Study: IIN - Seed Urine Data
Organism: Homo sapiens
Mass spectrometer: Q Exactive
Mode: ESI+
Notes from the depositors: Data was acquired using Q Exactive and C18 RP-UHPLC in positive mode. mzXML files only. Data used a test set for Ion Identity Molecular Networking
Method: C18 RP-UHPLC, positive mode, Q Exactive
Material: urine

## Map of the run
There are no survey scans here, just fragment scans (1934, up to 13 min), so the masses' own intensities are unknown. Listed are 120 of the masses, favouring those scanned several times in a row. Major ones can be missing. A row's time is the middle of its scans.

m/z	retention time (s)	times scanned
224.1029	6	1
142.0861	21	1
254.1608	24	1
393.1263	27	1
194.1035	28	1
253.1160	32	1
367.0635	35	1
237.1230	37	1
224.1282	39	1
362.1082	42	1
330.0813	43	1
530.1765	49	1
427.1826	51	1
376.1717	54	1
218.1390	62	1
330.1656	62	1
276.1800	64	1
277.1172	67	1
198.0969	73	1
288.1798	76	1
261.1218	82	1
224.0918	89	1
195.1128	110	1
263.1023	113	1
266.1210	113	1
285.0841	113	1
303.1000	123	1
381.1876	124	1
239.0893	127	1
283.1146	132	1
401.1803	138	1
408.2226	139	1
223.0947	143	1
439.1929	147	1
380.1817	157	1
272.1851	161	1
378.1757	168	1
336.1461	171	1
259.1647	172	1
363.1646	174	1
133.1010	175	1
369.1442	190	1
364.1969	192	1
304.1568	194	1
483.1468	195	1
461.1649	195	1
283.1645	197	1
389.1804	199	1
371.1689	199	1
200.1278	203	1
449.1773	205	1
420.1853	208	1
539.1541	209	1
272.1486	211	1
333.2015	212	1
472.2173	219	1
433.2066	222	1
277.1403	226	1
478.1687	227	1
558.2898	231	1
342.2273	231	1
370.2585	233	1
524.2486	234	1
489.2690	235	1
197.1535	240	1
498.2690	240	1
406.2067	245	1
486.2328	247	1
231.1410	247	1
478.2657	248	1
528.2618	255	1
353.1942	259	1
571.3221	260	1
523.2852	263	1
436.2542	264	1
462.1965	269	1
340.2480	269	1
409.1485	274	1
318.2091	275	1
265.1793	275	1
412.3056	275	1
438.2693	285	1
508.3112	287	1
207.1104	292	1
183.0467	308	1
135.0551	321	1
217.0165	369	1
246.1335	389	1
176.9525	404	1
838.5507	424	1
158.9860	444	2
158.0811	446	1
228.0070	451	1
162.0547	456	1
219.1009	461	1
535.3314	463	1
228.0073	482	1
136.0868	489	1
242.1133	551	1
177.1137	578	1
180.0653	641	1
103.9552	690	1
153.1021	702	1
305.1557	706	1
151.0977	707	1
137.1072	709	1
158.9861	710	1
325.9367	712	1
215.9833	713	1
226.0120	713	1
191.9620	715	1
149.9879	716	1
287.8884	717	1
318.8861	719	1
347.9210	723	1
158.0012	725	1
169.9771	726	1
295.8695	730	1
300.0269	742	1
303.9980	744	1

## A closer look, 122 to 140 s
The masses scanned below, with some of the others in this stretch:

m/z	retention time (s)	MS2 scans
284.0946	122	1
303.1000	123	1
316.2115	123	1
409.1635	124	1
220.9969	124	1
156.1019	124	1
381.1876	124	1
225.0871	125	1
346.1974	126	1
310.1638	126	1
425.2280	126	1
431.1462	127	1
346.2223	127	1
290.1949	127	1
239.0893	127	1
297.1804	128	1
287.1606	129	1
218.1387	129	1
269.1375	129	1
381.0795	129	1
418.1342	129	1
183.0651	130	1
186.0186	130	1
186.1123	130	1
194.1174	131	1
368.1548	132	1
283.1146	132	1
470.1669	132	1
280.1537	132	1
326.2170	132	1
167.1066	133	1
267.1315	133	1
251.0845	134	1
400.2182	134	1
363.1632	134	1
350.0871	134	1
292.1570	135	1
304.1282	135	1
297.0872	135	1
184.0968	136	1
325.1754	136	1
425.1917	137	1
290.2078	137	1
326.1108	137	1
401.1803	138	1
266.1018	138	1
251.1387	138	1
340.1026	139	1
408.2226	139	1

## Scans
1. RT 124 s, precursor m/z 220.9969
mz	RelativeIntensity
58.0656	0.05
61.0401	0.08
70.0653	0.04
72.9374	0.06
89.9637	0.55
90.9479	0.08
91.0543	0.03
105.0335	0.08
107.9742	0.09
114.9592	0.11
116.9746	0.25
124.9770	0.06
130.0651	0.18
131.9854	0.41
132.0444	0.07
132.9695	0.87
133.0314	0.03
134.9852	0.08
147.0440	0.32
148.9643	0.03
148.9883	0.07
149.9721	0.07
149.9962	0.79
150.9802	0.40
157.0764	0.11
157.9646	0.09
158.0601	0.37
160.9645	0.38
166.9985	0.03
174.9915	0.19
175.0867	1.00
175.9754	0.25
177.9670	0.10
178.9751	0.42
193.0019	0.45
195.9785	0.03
Probably not a sample metabolite as such: iron adduct ion, FeC3H9N4O4+.

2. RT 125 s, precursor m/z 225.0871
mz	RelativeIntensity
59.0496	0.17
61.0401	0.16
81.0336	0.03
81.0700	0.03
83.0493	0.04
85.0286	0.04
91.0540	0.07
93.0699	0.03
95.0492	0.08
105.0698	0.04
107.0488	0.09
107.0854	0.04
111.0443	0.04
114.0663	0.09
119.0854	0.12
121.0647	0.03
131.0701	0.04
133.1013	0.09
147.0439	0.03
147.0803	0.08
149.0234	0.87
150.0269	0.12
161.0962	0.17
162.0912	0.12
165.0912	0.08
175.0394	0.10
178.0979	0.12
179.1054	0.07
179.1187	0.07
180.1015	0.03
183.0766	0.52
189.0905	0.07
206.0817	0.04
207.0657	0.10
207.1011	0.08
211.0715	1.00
Ion formula probably C10H13N2O4+. The call may need more than this one scan.
Peak formulas, by exact mass:
- 59.0496 = C3H7O+
- 91.0540 = C7H7+
- 95.0492 = C6H7O+
- 107.0488 = C7H7O+
- 111.0443 = C6H7O2+
- 119.0854 = C9H11+
- 131.0701 = C6H11O3+ (loss of C4H2N2O)
- 149.0234 = C8H5O3+ (loss of C2H8N2O)
- 183.0766 = C8H11N2O3+ (loss of C2H2O)
- 211.0715 = C9H11N2O4+ (loss of CH2)

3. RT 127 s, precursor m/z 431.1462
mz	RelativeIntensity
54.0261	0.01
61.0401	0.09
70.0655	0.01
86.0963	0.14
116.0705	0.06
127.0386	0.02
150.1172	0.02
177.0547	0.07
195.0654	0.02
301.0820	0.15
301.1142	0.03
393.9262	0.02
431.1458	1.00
C16H28N2NaO8S+; most likely C16H28N2O8S as [M+Na]+. No structure assigned. Another ion of the same compound would help confirm this.
Peak formulas, by exact mass:
- 70.0655 = C4H8N+
- 86.0963 = C5H12N+
- 116.0705 = C5H10NO2+
- 127.0386 = C6H7O3+
- 177.0547 = C10H9O3+
- 195.0654 = C10H11O4+
- 301.0820 = C10H18N2NaO5S+
- 431.1458 = precursor

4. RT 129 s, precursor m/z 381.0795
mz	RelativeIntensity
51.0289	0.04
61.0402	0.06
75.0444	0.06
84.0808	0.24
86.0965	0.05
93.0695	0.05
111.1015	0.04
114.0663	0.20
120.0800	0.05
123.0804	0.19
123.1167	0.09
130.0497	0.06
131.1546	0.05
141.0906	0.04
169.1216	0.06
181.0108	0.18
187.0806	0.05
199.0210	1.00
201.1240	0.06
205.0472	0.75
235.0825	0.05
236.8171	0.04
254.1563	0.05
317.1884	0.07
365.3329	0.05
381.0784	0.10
Ranked ion formulas (unconfirmed): C14H17N6O3S2+, score 0.15. Precursor loses C6H8O6 to 205.0472. Low-mass fragments fit 130.0497 C5H8NO3+, 123.1167 C9H15+, 123.0804 C8H11O+, 120.0800 C8H10N+, 114.0663 C4H8N3O+, 93.0695 C7H9+, 86.0965 C5H12N+, 84.0808 C5H10N+, 75.0444 C3H7O2+. Commonly read as 84.0808 (lysine or pipecolate immonium), though other structures fit.

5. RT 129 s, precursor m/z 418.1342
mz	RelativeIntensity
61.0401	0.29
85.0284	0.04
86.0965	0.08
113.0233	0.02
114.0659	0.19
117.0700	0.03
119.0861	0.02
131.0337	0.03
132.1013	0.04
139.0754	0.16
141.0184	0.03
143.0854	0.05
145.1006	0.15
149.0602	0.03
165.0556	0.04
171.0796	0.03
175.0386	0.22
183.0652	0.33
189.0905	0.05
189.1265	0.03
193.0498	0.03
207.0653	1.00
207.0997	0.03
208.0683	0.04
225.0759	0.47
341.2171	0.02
[M+NH4]+ of C17H20O11; a weak lead is Sinapic acid glucuronide, COc1cc(C=CC(=O)O)cc(OC)c1OC1OC(C(=O)O)C(O)C(O)C1O or something close to it. Class: Organooxygen compounds.
Chance of each structure for C17H20O11 [M+NH4]+:
- Sinapic acid glucuronide, COc1cc(C=CC(=O)O)cc(OC)c1OC1OC(C(=O)O)C(O)C(O)C1O, p=0.11
- not listed, p=0.89
Peak formulas, by exact mass:
- 139.0754 = C8H11O2+
- 143.0854 = C11H11+
- 145.1006 = C11H13+
- 175.0386 = C10H7O3+
- 183.0652 = C9H11O4+
- 189.0905 = C12H13O2+
- 207.0653 = C11H11O4+
- 225.0759 = C11H13O5+

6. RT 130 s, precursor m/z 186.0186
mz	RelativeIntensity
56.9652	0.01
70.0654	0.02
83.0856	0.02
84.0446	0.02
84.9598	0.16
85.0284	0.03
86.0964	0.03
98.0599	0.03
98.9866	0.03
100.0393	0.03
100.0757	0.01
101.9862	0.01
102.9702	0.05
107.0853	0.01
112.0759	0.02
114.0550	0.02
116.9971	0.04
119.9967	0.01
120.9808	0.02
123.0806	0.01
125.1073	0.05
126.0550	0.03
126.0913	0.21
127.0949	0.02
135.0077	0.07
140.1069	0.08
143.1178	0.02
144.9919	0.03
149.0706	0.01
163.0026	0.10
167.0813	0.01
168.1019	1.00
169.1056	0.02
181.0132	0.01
Not annotated.

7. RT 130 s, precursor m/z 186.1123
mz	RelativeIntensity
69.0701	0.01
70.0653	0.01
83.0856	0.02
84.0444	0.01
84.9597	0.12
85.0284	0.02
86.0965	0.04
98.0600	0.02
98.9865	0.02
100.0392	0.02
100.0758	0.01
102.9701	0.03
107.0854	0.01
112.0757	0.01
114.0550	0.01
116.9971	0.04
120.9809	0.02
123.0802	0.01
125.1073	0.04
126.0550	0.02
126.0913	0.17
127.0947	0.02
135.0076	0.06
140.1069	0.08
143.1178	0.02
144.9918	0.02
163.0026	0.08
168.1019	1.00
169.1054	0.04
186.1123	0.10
C9H16NO3+; most likely C9H15NO3 as [M+H]+. No structure assigned.
Peak formulas, by exact mass:
- 126.0913 = C7H12NO+ (loss of C2H4O2)
- 140.1069 = C8H14NO+ (loss of CH2O2)
- 168.1019 = C9H14NO2+ (loss of H2O)
- 186.1123 = precursor

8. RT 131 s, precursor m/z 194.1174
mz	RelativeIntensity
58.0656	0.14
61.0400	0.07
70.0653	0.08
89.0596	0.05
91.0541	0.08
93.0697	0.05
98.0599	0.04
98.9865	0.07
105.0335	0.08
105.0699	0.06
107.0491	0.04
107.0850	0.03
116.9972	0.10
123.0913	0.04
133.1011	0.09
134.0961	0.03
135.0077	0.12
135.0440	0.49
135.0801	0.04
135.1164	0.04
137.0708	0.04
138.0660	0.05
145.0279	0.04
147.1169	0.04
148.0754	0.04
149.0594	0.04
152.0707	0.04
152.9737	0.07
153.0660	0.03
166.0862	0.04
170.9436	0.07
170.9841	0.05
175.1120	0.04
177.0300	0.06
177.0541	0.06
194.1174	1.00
C11H16NO2+; most likely C11H15NO2 as [M+H]+. No structure assigned.
Peak formulas, by exact mass:
- 58.0656 = C3H8N+
- 70.0653 = C4H8N+
- 91.0541 = C7H7+
- 93.0697 = C7H9+
- 98.0599 = C5H8NO+ (loss of C6H8O)
- 105.0335 = C7H5O+ (loss of C4H11NO)
- 105.0699 = C8H9+ (loss of C3H7NO2)
- 107.0491 = C7H7O+ (loss of C4H9NO)
- 107.0850 = C8H11+ (loss of C3H5NO2)
- 133.1011 = C10H13+ (loss of CH3NO2)
- 134.0961 = C9H12N+ (loss of C2H4O2)
- 135.0440 = C8H7O2+ (loss of C3H9N)
- 135.0801 = C9H11O+ (loss of C2H5NO)
- 135.1164 = C10H15+ (loss of CHNO2)
- 148.0754 = C9H10NO+ (loss of C2H6O)
- 149.0594 = C9H9O2+ (loss of C2H7N)
- 152.0707 = C8H10NO2+ (loss of C3H6)
- 166.0862 = C9H12NO2+ (loss of C2H4)
- 194.1174 = precursor

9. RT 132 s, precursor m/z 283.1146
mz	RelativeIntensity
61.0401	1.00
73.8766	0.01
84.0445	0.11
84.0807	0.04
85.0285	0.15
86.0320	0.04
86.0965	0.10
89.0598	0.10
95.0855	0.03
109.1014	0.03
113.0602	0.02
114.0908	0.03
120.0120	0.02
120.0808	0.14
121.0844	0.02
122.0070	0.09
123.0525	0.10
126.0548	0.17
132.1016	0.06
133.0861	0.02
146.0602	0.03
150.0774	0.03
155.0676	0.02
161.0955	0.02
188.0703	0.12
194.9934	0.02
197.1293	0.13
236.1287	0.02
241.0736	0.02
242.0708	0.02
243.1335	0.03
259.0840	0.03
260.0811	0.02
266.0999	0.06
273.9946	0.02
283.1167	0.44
Low-mass fragments fit 132.1016 C6H14NO2+, 126.0548 C6H8NO2+, 120.0808 C8H10N+, 89.0598 C4H9O2+, 85.0285 C4H5O2+, 84.0445 C4H6NO+.

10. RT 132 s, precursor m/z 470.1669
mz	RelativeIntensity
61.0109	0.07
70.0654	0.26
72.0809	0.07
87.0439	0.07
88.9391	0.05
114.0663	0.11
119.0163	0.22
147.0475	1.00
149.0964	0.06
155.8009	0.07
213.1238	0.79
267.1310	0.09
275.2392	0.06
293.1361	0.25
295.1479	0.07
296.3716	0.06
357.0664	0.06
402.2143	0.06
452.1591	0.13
Low-mass fragments fit 149.0964 C10H13O+, 114.0663 C4H8N3O+, 87.0439 C4H7O2+, 72.0809 C4H10N+, 70.0654 C4H8N+. Commonly read as 70.0654 (proline immonium), though other structures fit.

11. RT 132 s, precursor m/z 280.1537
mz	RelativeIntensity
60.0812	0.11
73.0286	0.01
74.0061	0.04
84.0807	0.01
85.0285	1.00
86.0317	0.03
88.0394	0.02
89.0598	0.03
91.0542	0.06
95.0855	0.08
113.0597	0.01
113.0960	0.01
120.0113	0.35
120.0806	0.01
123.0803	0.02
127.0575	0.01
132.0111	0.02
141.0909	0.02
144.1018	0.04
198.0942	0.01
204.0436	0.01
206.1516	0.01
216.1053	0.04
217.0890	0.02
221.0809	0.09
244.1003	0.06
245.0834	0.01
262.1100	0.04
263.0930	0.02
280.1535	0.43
Ion formula probably C15H22NO4+. Class: Fatty Acyls.
Peak formulas, by exact mass:
- 60.0812 = C3H10N+
- 85.0285 = C4H5O2+
- 91.0542 = C7H7+
- 95.0855 = C7H11+
- 221.0809 = C12H13O4+ (loss of C3H9N)
- 280.1535 = precursor

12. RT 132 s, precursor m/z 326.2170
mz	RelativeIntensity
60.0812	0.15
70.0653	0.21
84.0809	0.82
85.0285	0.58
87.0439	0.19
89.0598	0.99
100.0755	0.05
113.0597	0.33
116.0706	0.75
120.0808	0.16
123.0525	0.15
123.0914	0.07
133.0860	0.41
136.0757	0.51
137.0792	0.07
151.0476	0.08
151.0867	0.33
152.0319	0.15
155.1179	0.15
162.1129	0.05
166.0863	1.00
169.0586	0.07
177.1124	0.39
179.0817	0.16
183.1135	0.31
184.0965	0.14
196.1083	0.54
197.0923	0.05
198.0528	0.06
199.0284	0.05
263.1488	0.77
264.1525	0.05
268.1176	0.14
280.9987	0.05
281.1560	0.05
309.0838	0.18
Ion formula probably C14H32NO7+. Another ion of the same compound would help confirm this.
Peak formulas, by exact mass:
- 60.0812 = C3H10N+
- 70.0653 = C4H8N+
- 84.0809 = C5H10N+
- 85.0285 = C4H5O2+
- 87.0439 = C4H7O2+
- 89.0598 = C4H9O2+
- 100.0755 = C5H10NO+
- 113.0597 = C6H9O2+
- 116.0706 = C5H10NO2+
- 120.0808 = C8H10N+
- 133.0860 = C6H13O3+
- 136.0757 = C8H10NO+
- 162.1129 = C7H16NO3+
- 166.0863 = C9H12NO2+
- 177.1124 = C8H17O4+
- 196.1083 = C11H16O3+•
- 263.1488 = C12H23O6+

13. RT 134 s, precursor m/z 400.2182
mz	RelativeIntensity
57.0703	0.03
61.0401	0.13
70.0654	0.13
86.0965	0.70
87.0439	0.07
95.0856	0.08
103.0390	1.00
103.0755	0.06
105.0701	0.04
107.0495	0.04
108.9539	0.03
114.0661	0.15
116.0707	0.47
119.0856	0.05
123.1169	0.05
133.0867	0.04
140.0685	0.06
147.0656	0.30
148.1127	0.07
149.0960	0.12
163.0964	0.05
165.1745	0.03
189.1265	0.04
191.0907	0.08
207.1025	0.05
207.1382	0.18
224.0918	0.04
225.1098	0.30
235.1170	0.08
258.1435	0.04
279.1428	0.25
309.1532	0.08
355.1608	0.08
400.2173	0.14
Probably not a sample metabolite as such: magnesium adduct ion, MgC18H34NO7+.

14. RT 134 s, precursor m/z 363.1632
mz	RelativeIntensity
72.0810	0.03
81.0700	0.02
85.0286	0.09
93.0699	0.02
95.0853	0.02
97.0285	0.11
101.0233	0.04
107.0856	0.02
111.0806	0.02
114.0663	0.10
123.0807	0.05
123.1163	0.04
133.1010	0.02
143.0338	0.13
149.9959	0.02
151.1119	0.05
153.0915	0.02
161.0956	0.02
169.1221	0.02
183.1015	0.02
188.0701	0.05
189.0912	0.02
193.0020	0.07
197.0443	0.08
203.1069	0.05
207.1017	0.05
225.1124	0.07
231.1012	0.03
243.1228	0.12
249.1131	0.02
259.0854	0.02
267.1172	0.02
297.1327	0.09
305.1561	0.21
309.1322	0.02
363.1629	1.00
Low-mass fragments fit 169.1221 C10H17O2+, 153.0915 C9H13O2+, 151.1119 C10H15O+, 133.1010 C10H13+, 123.1163 C9H15+, 123.0807 C8H11O+, 114.0663 C4H8N3O+, 111.0806 C7H11O+, 107.0856 C8H11+, 101.0233 C4H5O3+, 97.0285 C5H5O2+, 95.0853 C7H11+, 93.0699 C7H9+, 85.0286 C4H5O2+, 81.0700 C6H9+, 72.0810 C4H10N+.

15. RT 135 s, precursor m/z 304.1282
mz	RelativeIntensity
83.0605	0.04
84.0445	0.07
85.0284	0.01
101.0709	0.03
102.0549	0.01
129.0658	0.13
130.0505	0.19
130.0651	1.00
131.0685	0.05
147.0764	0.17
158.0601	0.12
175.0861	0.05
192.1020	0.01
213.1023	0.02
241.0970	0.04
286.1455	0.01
Likely indol-3-ylacetylglutamine, NC(=O)CCC(NC(=O)Cc1c[nH]c2ccccc12)C(=O)O (C15H17N3O4, [M+H]+). Class: Carboxylic acids and derivatives.
Chance of each structure for C15H17N3O4 [M+H]+:
- indol-3-ylacetylglutamine, NC(=O)CCC(NC(=O)Cc1c[nH]c2ccccc12)C(=O)O, p=0.72
- not listed, p=0.28
Peak formulas, by exact mass:
- 84.0445 = C4H6NO+
- 129.0658 = C5H9N2O2+
- 130.0505 = C5H8NO3+
- 130.0651 = C9H8N+ indolylmethyl (quinolinium)
- 147.0764 = C5H11N2O3+
- 158.0601 = C10H8NO+
- 175.0861 = C10H11N2O+

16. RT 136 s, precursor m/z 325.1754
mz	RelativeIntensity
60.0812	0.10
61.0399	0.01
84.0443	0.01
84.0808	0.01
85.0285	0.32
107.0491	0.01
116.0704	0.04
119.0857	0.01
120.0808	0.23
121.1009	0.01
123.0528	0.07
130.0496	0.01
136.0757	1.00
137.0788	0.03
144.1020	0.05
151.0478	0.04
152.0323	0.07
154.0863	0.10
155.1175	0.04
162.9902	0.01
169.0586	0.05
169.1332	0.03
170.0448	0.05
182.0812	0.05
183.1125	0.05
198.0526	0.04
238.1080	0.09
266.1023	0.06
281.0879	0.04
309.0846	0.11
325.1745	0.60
Ion formula probably C16H25N2O5+. This scan alone may not settle the call.
Peak formulas, by exact mass:
- 60.0812 = C3H10N+
- 85.0285 = C4H5O2+
- 116.0704 = C5H10NO2+
- 120.0808 = C8H10N+
- 136.0757 = C8H10NO+
- 144.1020 = C7H14NO2+
- 154.0863 = C8H12NO2+
- 170.0448 = C7H8NO4+
- 182.0812 = C9H12NO3+
- 183.1125 = C9H15N2O2+
- 238.1080 = C12H16NO4+ (loss of C4H9NO)
- 266.1023 = C13H16NO5+ (loss of C3H9N)
- 325.1745 = precursor

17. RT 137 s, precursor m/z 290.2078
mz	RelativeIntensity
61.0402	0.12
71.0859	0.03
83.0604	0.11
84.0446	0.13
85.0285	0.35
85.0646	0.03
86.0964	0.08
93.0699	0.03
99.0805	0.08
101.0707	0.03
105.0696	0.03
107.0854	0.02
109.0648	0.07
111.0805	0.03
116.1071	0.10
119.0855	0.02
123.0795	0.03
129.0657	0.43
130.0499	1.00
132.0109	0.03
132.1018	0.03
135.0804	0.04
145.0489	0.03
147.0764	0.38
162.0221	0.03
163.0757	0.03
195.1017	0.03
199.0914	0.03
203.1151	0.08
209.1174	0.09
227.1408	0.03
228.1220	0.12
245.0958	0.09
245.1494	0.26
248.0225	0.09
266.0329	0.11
Ion formula probably C13H28N3O4+.
Peak formulas, by exact mass:
- 83.0604 = C4H7N2+
- 84.0446 = C4H6NO+
- 85.0285 = C4H5O2+
- 86.0964 = C5H12N+
- 99.0805 = C6H11O+
- 109.0648 = C7H9O+
- 116.1071 = C6H14NO+
- 129.0657 = C5H9N2O2+
- 130.0499 = C5H8NO3+
- 147.0764 = C5H11N2O3+
- 245.1494 = C11H21N2O4+ (loss of C2H7N)

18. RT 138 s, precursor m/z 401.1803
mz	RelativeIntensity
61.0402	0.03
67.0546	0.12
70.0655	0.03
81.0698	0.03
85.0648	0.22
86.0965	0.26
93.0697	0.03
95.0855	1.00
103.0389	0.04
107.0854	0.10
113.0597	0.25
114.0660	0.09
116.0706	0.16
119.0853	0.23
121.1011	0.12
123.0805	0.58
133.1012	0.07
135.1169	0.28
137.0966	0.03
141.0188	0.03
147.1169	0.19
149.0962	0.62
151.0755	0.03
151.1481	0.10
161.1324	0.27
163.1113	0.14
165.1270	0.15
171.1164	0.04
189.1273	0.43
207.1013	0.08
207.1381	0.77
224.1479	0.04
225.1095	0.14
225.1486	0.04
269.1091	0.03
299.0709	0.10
Low-mass fragments fit 161.1324 C12H17+, 151.1481 C11H19+, 149.0962 C10H13O+, 147.1169 C11H15+, 135.1169 C10H15+, 133.1012 C10H13+, 123.0805 C8H11O+, 121.1011 C9H13+, 119.0853 C9H11+, 116.0706 C5H10NO2+, 113.0597 C6H9O2+, 107.0854 C8H11+, 95.0855 C7H11+, 86.0965 C5H12N+, 85.0648 C5H9O+, 67.0546 C5H7+. Commonly read as 86.0965 (leucine or isoleucine immonium), though other structures fit.

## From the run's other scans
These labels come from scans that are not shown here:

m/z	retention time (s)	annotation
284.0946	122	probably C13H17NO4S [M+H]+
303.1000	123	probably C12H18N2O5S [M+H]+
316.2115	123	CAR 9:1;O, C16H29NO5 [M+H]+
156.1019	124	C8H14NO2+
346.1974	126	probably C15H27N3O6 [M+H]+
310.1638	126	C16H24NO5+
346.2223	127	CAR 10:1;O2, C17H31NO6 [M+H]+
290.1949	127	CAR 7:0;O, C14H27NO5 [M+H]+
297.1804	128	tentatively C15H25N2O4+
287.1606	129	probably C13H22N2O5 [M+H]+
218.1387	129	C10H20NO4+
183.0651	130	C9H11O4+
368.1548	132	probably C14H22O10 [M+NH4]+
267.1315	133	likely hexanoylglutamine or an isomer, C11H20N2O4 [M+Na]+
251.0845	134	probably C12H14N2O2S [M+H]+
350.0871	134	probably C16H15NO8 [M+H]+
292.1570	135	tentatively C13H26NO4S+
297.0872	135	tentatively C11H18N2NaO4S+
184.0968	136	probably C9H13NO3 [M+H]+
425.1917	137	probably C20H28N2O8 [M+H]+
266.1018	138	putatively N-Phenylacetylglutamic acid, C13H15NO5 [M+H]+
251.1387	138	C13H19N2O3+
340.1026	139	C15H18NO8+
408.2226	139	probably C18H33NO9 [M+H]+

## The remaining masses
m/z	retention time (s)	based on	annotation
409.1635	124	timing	probably [M+H]+ of the molecule that gives 431.1462 (C16H28N2O8S)
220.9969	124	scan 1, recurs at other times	probably an iron adduct ion (perhaps background, or a peak's tail)
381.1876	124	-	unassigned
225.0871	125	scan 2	tentatively C10H13N2O4+
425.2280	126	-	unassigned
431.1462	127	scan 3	probably C16H28N2O8S [M+Na]+
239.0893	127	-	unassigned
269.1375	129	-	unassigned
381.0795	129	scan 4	unassigned
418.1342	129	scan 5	tentatively Sinapic acid glucuronide or an isomer, C17H20O11 [M+NH4]+
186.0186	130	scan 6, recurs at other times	unassigned (perhaps background, or a peak's tail)
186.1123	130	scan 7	probably C9H15NO3 [M+H]+
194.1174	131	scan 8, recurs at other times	probably C11H15NO2 [M+H]+ (perhaps background, or a peak's tail)
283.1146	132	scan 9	unassigned
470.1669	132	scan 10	unassigned
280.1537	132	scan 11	tentatively C15H22NO4+
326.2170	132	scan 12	tentatively C14H32NO7+
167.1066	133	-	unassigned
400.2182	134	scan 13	probably a magnesium adduct ion
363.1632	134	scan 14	unassigned
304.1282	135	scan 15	likely indol-3-ylacetylglutamine, C15H17N3O4 [M+H]+
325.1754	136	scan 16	tentatively C16H25N2O5+
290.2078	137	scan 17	tentatively C13H28N3O4+
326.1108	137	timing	probably [M+Na]+ of the molecule that gives 304.1282 (likely indol-3-ylacetylglutamine)
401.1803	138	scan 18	unassigned

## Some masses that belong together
- At 127 s, 2 masses probably come from one molecule, C16H28N2O8S: 431.1462 [M+Na]+ and 409.1635 [M+H]+.
- At 135 s, 2 masses probably come from one molecule, likely indol-3-ylacetylglutamine (C15H17N3O4): 304.1282 [M+H]+ and 326.1108 [M+Na]+.